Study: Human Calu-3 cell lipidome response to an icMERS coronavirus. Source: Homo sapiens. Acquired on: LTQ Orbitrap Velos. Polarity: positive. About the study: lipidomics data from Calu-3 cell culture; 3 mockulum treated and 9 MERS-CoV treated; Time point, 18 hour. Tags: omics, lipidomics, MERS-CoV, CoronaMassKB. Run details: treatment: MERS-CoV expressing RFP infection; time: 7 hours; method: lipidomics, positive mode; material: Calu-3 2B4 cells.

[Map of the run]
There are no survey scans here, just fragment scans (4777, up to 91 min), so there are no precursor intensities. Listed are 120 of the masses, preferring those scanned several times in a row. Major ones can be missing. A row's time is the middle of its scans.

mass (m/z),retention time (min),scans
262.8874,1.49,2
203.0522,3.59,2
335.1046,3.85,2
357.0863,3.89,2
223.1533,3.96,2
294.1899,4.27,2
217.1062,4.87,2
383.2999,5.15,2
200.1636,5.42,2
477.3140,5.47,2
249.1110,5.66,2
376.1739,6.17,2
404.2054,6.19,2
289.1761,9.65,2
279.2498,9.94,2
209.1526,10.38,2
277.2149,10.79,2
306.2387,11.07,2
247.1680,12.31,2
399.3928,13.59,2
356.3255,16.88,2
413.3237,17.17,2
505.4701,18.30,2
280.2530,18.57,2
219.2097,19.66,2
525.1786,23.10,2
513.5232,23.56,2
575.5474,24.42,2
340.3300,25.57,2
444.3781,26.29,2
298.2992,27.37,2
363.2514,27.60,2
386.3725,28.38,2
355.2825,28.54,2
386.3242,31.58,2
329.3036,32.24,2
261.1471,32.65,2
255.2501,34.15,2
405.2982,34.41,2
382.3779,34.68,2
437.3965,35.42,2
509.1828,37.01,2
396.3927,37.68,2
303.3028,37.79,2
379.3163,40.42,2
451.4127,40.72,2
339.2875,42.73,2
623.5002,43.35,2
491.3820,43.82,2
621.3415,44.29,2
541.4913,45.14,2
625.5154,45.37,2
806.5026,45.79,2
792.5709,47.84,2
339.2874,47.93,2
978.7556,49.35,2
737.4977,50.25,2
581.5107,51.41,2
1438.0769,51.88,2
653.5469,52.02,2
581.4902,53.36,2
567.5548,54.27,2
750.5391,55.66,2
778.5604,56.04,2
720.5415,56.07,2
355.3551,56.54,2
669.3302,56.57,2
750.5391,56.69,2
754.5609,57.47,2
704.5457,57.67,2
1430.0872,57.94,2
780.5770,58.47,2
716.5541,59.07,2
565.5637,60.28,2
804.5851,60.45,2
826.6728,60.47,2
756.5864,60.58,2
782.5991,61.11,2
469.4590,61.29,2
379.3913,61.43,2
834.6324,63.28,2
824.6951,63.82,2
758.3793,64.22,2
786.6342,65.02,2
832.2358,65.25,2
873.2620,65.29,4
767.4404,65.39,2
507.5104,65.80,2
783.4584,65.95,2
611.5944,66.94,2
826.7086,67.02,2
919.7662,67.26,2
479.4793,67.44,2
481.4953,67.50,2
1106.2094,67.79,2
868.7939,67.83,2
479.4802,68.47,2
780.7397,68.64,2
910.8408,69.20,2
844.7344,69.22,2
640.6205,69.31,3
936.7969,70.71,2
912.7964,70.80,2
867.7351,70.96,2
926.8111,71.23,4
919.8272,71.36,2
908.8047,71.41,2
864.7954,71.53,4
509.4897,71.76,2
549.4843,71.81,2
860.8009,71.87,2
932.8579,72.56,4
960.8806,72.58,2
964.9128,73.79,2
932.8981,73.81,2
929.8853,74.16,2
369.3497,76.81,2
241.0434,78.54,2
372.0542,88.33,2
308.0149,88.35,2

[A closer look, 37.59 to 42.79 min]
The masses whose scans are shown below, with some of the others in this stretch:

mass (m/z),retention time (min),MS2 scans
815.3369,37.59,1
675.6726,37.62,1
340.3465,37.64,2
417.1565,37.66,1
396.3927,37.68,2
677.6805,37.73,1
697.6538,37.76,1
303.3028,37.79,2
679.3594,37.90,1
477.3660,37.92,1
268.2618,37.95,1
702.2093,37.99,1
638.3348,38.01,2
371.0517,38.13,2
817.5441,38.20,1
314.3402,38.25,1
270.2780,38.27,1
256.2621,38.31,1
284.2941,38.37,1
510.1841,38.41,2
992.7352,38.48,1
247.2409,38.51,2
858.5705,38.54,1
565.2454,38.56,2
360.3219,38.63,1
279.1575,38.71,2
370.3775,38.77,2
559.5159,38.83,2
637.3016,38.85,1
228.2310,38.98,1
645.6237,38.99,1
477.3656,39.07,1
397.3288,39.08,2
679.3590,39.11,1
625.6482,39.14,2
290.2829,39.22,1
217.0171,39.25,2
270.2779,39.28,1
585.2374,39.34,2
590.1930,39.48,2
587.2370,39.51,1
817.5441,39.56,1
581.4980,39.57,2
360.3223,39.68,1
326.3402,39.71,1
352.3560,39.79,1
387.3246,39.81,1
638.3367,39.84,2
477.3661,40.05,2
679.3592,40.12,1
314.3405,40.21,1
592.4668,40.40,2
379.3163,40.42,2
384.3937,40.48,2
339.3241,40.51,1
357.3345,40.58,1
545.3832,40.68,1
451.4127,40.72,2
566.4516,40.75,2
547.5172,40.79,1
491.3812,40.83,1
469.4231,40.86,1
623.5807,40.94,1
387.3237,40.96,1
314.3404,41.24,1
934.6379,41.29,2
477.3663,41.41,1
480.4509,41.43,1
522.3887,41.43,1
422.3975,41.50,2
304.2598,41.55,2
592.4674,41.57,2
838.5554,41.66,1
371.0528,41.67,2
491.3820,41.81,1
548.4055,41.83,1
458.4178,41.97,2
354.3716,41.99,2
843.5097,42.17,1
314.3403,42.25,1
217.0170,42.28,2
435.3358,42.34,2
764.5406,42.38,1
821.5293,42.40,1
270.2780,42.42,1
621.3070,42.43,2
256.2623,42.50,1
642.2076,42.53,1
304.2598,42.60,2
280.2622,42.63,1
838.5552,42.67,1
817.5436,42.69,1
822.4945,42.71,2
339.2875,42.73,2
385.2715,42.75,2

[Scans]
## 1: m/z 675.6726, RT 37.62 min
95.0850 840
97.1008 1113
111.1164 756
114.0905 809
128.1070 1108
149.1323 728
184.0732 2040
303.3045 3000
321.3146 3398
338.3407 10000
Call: Composition C44H87N2O2+; not identified further. (p = 0.98).
Peaks:
  338.3407 C22H44NO+
  321.3146 C22H41O+
  303.3045 C22H39+
  149.1323 C11H17+
  128.1070 C7H14NO+
  114.0905 C6H12NO+
  111.1164 C8H15+
  97.1008 C7H13+
  95.0850 C7H11+

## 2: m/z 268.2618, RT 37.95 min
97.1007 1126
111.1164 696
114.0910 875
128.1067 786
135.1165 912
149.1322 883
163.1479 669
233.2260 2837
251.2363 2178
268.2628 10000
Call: Probably FA 17:1 amide, C17H33NO, as [M+H]+. (p = 0.81).
Peaks:
  268.2628 precursor
  251.2363 C17H31O+ loss of NH3
  233.2260 C17H29+ loss of H2O + NH3
  135.1165 C10H15+
  128.1067 C7H14NO+
  114.0910 C6H12NO+
  111.1164 C8H15+
  97.1007 C7H13+

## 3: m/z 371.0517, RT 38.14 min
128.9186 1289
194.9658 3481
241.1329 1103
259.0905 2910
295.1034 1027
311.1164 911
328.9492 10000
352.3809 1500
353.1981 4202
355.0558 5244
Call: Reads as metal adduct ion. A better scan would help confirm this. (p = 0.75)

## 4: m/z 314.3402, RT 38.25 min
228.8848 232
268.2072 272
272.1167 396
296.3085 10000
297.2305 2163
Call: Tentative composition C20H44NO+. A better scan would help confirm this.

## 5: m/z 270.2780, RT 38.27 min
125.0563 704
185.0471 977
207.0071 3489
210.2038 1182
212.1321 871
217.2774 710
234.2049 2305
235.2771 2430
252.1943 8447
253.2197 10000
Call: Composition C17H36NO+; not identified further. A better scan would help confirm this. Much of the strong signal is not assigned to this ion.

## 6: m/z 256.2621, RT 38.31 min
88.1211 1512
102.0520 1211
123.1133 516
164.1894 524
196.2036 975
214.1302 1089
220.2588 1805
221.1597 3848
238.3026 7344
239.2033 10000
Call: Tentative composition C16H34NO+. Much of the strong signal is not assigned to this ion.

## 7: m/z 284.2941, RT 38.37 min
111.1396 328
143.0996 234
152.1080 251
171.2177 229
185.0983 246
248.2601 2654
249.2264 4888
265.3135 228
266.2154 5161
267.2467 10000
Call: Tentative composition C18H38NO+. A better scan would help confirm this. Much of the strong signal is not assigned to this ion.

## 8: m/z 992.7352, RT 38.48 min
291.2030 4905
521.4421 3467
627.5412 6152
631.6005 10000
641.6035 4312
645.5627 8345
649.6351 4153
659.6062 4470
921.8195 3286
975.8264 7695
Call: Tentative composition C57H102NO12+. A better scan would help confirm this.

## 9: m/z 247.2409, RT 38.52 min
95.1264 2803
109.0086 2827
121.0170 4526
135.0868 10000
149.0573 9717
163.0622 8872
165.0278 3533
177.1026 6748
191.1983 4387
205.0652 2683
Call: Composition C18H31+; not identified further. A better scan would help confirm this. Much of the strong signal is not assigned to this ion.

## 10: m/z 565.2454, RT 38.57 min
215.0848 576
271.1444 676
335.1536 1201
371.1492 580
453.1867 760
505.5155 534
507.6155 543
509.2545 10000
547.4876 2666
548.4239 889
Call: Not annotated.

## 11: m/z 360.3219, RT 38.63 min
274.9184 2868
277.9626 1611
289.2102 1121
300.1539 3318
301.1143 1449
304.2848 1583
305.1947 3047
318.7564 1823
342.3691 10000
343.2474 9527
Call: Composition C22H43NNaO+; not identified further. Another ion of the same compound would help confirm this.

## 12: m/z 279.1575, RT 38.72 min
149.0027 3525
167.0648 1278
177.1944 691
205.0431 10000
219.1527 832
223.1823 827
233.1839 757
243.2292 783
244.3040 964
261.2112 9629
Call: Composition C16H23O4+; not identified further. A better scan would help confirm this. Much of the strong signal is not assigned to this ion.

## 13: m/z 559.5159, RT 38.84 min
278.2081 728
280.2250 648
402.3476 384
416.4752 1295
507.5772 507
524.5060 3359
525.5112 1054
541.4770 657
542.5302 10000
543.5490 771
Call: Reads as inorganic or metal-containing ion. (p = 0.80)

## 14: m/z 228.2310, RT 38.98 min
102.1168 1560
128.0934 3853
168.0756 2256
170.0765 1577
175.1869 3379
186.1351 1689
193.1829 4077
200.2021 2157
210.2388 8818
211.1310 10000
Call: Tentative composition C14H30NO+. Much of the strong signal is not assigned to this ion.

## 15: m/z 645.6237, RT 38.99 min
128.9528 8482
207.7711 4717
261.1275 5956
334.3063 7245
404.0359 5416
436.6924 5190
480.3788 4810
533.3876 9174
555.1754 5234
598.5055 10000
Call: Tentative composition C40H82N2NaO2+. Another ion of the same compound would help confirm this.

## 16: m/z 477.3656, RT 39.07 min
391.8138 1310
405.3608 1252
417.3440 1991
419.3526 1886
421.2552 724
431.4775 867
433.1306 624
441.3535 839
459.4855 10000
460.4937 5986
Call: Tentative composition C28H49N2O4+. A better scan would help confirm this. Much of the strong signal is not assigned to this ion.

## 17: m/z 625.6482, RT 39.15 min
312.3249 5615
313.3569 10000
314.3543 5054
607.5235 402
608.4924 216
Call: Tentative composition C40H83N2O2+. What was isolated is the M+2 isotope of that ion. (p = 0.55)

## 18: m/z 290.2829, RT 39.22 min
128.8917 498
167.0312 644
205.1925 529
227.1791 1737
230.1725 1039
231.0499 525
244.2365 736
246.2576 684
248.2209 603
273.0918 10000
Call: Tentative composition C20H36N+. A better scan would help confirm this.

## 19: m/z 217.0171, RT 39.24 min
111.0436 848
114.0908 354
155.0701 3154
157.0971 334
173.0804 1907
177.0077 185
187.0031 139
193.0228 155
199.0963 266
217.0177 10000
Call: Small ions: 111.0436 C6H7O2+.

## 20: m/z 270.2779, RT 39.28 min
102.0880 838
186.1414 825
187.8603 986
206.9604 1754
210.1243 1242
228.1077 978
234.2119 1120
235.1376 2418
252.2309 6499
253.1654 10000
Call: Tentative composition C17H36NO+. A better scan would help confirm this. Much of the strong signal is not assigned to this ion.

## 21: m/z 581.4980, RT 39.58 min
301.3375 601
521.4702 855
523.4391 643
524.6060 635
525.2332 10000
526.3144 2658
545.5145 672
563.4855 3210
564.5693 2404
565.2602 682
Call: Composition C36H66N2NaO2+; not identified further. Another ion of the same compound would help confirm this.

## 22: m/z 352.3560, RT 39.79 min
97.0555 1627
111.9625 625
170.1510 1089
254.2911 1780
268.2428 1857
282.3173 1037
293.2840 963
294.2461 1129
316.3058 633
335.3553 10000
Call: Tentative composition C23H46NO+. (p = 0.53).
Peaks:
  293.2840 C20H37O+ loss of C3H9N

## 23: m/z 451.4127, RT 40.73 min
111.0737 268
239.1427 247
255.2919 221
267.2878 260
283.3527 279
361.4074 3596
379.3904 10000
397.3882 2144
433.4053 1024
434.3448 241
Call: Composition C29H55O3+; not identified further. A better scan would help confirm this.

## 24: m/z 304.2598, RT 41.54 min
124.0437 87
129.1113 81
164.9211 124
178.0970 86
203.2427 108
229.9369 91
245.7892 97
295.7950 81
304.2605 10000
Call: Composition C18H35NNaO+; not identified further. Another ion of the same compound would help confirm this.

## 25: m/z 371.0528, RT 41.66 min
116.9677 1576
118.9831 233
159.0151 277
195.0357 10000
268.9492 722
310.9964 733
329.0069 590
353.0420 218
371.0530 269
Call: Reads as metal adduct ion. (p = 0.78)

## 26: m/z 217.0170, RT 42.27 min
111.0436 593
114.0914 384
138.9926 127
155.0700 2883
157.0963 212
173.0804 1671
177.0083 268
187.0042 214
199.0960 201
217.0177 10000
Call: Small ions: 111.0436 C6H7O2+.

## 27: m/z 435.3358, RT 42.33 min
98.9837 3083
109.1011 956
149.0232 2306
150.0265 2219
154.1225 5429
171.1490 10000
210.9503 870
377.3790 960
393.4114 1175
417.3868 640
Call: Small ions: 171.1490 C9H19N2O+, 154.1225 C9H16NO+, 109.1011 C8H13+.

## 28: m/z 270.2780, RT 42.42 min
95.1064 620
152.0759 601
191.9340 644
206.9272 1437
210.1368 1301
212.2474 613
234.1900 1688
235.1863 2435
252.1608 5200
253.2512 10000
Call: Tentative composition C17H36NO+.

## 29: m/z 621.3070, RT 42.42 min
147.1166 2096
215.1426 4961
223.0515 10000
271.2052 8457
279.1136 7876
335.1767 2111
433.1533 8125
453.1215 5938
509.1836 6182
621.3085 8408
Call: Ion C33H51O7P2+, likely [M+H]+ of C33H50O7P2; structure open. (p = 0.96). Likely class: Benzene and substituted derivatives.
Peaks:
  621.3085 precursor
  509.1836 C25H35O7P2+
  453.1215 C21H27O7P2+
  433.1533 C19H31O7P2+
  335.1767 C19H28O3P+
  279.1136 C15H20O3P+
  271.2052 C19H27O+
  223.0515 C11H12O3P+
  215.1426 C15H19O+
  147.1166 C11H15+

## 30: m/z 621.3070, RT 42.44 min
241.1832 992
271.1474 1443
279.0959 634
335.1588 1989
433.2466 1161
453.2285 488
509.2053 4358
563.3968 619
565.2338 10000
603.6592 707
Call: Composition C33H51O7P2+; not identified further. A better scan would help confirm this. Much of the strong signal is not assigned to this ion.

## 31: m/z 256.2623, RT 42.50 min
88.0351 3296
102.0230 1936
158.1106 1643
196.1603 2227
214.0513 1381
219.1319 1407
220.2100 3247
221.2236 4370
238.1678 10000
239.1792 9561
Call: Tentative composition C16H34NO+. A better scan would help confirm this. Much of the strong signal is not assigned to this ion.

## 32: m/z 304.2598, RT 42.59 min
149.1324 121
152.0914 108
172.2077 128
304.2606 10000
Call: Composition C18H35NNaO+; not identified further. Another ion of the same compound would help confirm this.

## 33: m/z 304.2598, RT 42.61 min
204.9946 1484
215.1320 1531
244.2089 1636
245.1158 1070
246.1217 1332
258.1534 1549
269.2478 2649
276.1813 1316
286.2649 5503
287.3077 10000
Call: Composition C18H35NNaO+; not identified further. Another ion of the same compound would help confirm this. Much of the strong signal is not assigned to this ion.

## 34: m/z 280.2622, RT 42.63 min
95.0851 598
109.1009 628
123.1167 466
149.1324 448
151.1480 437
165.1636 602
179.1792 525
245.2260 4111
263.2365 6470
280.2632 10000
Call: Composition C18H34NO+; not identified further. (p = 1.00).
Peaks:
  280.2632 precursor
  263.2365 C18H31O+ loss of NH3
  245.2260 C18H29+ loss of H2O + NH3
  179.1792 C13H23+
  165.1636 C12H21+
  151.1480 C11H19+
  149.1324 C11H17+
  123.1167 C9H15+
  109.1009 C8H13+
  95.0851 C7H11+

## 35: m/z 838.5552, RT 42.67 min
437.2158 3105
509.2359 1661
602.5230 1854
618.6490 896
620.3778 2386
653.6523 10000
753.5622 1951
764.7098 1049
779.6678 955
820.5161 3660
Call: Tentative composition C46H81NO10P+. A better scan would help confirm this. Much of the strong signal is not assigned to this ion.

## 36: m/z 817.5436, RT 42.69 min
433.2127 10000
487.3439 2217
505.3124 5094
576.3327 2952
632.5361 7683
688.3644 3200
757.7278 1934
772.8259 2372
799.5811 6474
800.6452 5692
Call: Tentative composition C46H78N2O8P+. A better scan would help confirm this.

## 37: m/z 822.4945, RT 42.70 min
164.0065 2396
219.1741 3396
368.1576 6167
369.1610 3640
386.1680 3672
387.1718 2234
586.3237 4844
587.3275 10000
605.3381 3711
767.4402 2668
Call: Tentative composition C48H69N3NaO7+. A better scan would help confirm this. (p = 0.69).
Peaks:
  586.3237 C33H45N3NaO5+
  387.1718 C27H24NaO+
  386.1680 C18H25N3NaO5+
  368.1576 C18H23N3NaO4+
  219.1741 C15H23O+
  164.0065 C4H3N3NaO3+

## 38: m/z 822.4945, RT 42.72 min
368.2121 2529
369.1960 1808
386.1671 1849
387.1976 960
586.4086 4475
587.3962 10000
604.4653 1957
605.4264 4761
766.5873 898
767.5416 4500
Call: Ion C48H69N3NaO7+, likely [M+Na]+ of C48H69N3O7; structure open. A better scan would help confirm this. (p = 0.79).
Ranked candidates for C48H69N3O7 [M+Na]+:
  0.05 CC(C)(C)c1cc(Cn2c(=O)n(Cc3cc(C(C)(C)C)c(O)c(C(C)(C)C)c3)c(=O)n(Cc3cc(C(C)(C)C)c(O)c(C(C)(C)CO)c3)c2=O)cc(C(C)(C)C)c1O (in silico)
  0.03 CC(C)(C)c1cc(Cn2c(=O)n(Cc3cc(C(C)(C)C)c(O)c(C(C)(C)C)c3)c(=O)n(C(O)c3cc(C(C)(C)C)c(O)c(C(C)(C)C)c3)c2=O)cc(C(C)(C)C)c1O (in silico)
  0.03 CC(C)(C)c1cc(Cn2c(=O)n(Cc3cc(C(C)(C)C)c(O)c(C(C)(C)C)c3)c(=O)n(Cc3cc(C(C)(C)C)c(O)c(C(C)(C)C)c3O)c2=O)cc(C(C)(C)C)c1O (in silico)
  0.89 other
Peaks:
  605.4264 C36H58N2NaO4+
  587.3962 C39H52N2NaO+
  386.1671 C18H25N3NaO5+
  369.1960 C25H25N2O+
  368.2121 C25H26N3+

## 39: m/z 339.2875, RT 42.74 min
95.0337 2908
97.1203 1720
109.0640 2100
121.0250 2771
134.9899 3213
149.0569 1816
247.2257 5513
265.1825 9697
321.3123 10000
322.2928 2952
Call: Tentative composition C21H39O3+. Much of the strong signal is not assigned to this ion.

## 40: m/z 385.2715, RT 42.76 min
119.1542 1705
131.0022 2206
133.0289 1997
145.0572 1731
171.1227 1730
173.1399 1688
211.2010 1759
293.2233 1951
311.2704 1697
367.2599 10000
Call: Tentative composition C25H37O3+. Much of the strong signal is not assigned to this ion.

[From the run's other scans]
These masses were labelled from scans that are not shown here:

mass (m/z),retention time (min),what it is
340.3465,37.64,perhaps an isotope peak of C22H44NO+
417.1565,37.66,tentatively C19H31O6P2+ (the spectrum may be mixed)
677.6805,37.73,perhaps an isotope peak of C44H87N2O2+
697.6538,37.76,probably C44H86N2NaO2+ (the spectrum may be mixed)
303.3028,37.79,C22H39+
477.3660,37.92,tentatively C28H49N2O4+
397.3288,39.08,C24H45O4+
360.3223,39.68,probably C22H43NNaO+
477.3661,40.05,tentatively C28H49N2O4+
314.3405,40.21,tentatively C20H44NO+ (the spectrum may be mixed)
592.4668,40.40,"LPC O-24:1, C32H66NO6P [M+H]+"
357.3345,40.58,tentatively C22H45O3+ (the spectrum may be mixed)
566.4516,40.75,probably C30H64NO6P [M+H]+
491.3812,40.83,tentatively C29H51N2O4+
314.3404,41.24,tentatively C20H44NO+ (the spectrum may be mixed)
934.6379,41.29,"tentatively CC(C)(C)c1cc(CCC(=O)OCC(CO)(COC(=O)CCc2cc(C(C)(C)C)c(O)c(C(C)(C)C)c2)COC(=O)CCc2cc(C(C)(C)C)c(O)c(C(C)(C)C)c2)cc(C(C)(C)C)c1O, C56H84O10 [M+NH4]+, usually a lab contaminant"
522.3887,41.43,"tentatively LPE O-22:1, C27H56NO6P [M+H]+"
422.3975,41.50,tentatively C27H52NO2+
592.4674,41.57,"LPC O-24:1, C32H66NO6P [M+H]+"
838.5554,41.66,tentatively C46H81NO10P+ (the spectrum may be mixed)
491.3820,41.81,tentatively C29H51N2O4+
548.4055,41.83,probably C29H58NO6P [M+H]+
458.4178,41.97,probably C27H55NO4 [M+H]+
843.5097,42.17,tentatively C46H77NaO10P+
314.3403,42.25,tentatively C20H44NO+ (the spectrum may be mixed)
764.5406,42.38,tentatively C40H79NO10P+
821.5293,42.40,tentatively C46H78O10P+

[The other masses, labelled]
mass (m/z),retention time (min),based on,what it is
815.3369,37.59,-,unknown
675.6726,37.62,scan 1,C44H87N2O2+
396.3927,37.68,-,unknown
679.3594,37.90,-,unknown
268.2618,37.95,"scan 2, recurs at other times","likely FA 17:1 amide, C17H33NO [M+H]+, usually a lab contaminant (perhaps background, or a peak's tail)"
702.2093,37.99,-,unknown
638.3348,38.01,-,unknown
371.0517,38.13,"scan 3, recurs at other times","probably a metal adduct ion (perhaps background, or a peak's tail)"
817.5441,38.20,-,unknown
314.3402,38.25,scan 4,tentatively C20H44NO+
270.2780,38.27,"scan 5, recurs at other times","probably C17H36NO+ (the spectrum may be mixed) (perhaps background, or a peak's tail)"
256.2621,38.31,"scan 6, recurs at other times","tentatively C16H34NO+ (the spectrum may be mixed) (perhaps background, or a peak's tail)"
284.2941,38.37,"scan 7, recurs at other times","tentatively C18H38NO+ (the spectrum may be mixed) (perhaps background, or a peak's tail)"
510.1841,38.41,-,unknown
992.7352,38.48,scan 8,tentatively C57H102NO12+
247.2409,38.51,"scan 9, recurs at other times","probably C18H31+ (the spectrum may be mixed) (perhaps background, or a peak's tail)"
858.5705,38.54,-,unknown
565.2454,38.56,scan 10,unknown
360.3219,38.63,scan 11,probably C22H43NNaO+
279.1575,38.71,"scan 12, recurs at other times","probably C16H23O4+ (the spectrum may be mixed) (perhaps background, or a peak's tail)"
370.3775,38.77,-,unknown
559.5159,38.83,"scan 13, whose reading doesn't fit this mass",unknown
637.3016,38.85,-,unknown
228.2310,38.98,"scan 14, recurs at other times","tentatively C14H30NO+ (the spectrum may be mixed) (perhaps background, or a peak's tail)"
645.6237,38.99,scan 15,tentatively C40H82N2NaO2+
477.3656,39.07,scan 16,tentatively C28H49N2O4+ (the spectrum may be mixed)
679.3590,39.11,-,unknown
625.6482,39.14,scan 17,perhaps an isotope peak of C40H83N2O2+
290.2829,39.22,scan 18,tentatively C20H36N+
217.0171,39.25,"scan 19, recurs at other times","unknown (perhaps background, or a peak's tail)"
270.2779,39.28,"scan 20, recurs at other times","tentatively C17H36NO+ (the spectrum may be mixed) (perhaps background, or a peak's tail)"
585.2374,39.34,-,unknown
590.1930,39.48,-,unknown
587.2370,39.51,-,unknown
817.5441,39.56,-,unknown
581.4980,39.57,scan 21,probably C36H66N2NaO2+
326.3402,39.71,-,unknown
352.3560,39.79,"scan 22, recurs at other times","tentatively C23H46NO+ (perhaps background, or a peak's tail)"
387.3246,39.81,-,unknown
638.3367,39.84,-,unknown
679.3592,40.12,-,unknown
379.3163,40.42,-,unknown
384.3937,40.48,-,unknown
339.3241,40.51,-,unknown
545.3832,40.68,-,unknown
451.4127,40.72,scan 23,probably C29H55O3+
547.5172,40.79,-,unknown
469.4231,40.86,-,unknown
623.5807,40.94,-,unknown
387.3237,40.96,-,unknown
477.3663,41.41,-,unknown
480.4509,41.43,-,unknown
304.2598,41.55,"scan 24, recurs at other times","probably C18H35NNaO+ (perhaps background, or a peak's tail)"
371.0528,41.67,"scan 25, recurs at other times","probably a metal adduct ion (perhaps background, or a peak's tail)"
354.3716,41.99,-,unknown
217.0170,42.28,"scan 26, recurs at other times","unknown (perhaps background, or a peak's tail)"
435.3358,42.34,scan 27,unknown
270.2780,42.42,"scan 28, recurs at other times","tentatively C17H36NO+ (perhaps background, or a peak's tail)"
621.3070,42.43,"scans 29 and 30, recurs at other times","probably C33H50O7P2 [M+H]+ (perhaps background, or a peak's tail)"
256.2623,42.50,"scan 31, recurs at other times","tentatively C16H34NO+ (the spectrum may be mixed) (perhaps background, or a peak's tail)"
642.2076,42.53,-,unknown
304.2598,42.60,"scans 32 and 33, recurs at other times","probably C18H35NNaO+ (perhaps background, or a peak's tail)"
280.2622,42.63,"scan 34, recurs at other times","C18H34NO+ (perhaps background, or a peak's tail)"
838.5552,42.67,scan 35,tentatively C46H81NO10P+ (the spectrum may be mixed)
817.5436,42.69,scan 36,tentatively C46H78N2O8P+
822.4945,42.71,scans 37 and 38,probably C48H69N3O7 [M+Na]+
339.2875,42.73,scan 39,tentatively C21H39O3+ (the spectrum may be mixed)
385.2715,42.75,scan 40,tentatively C25H37O3+ (the spectrum may be mixed)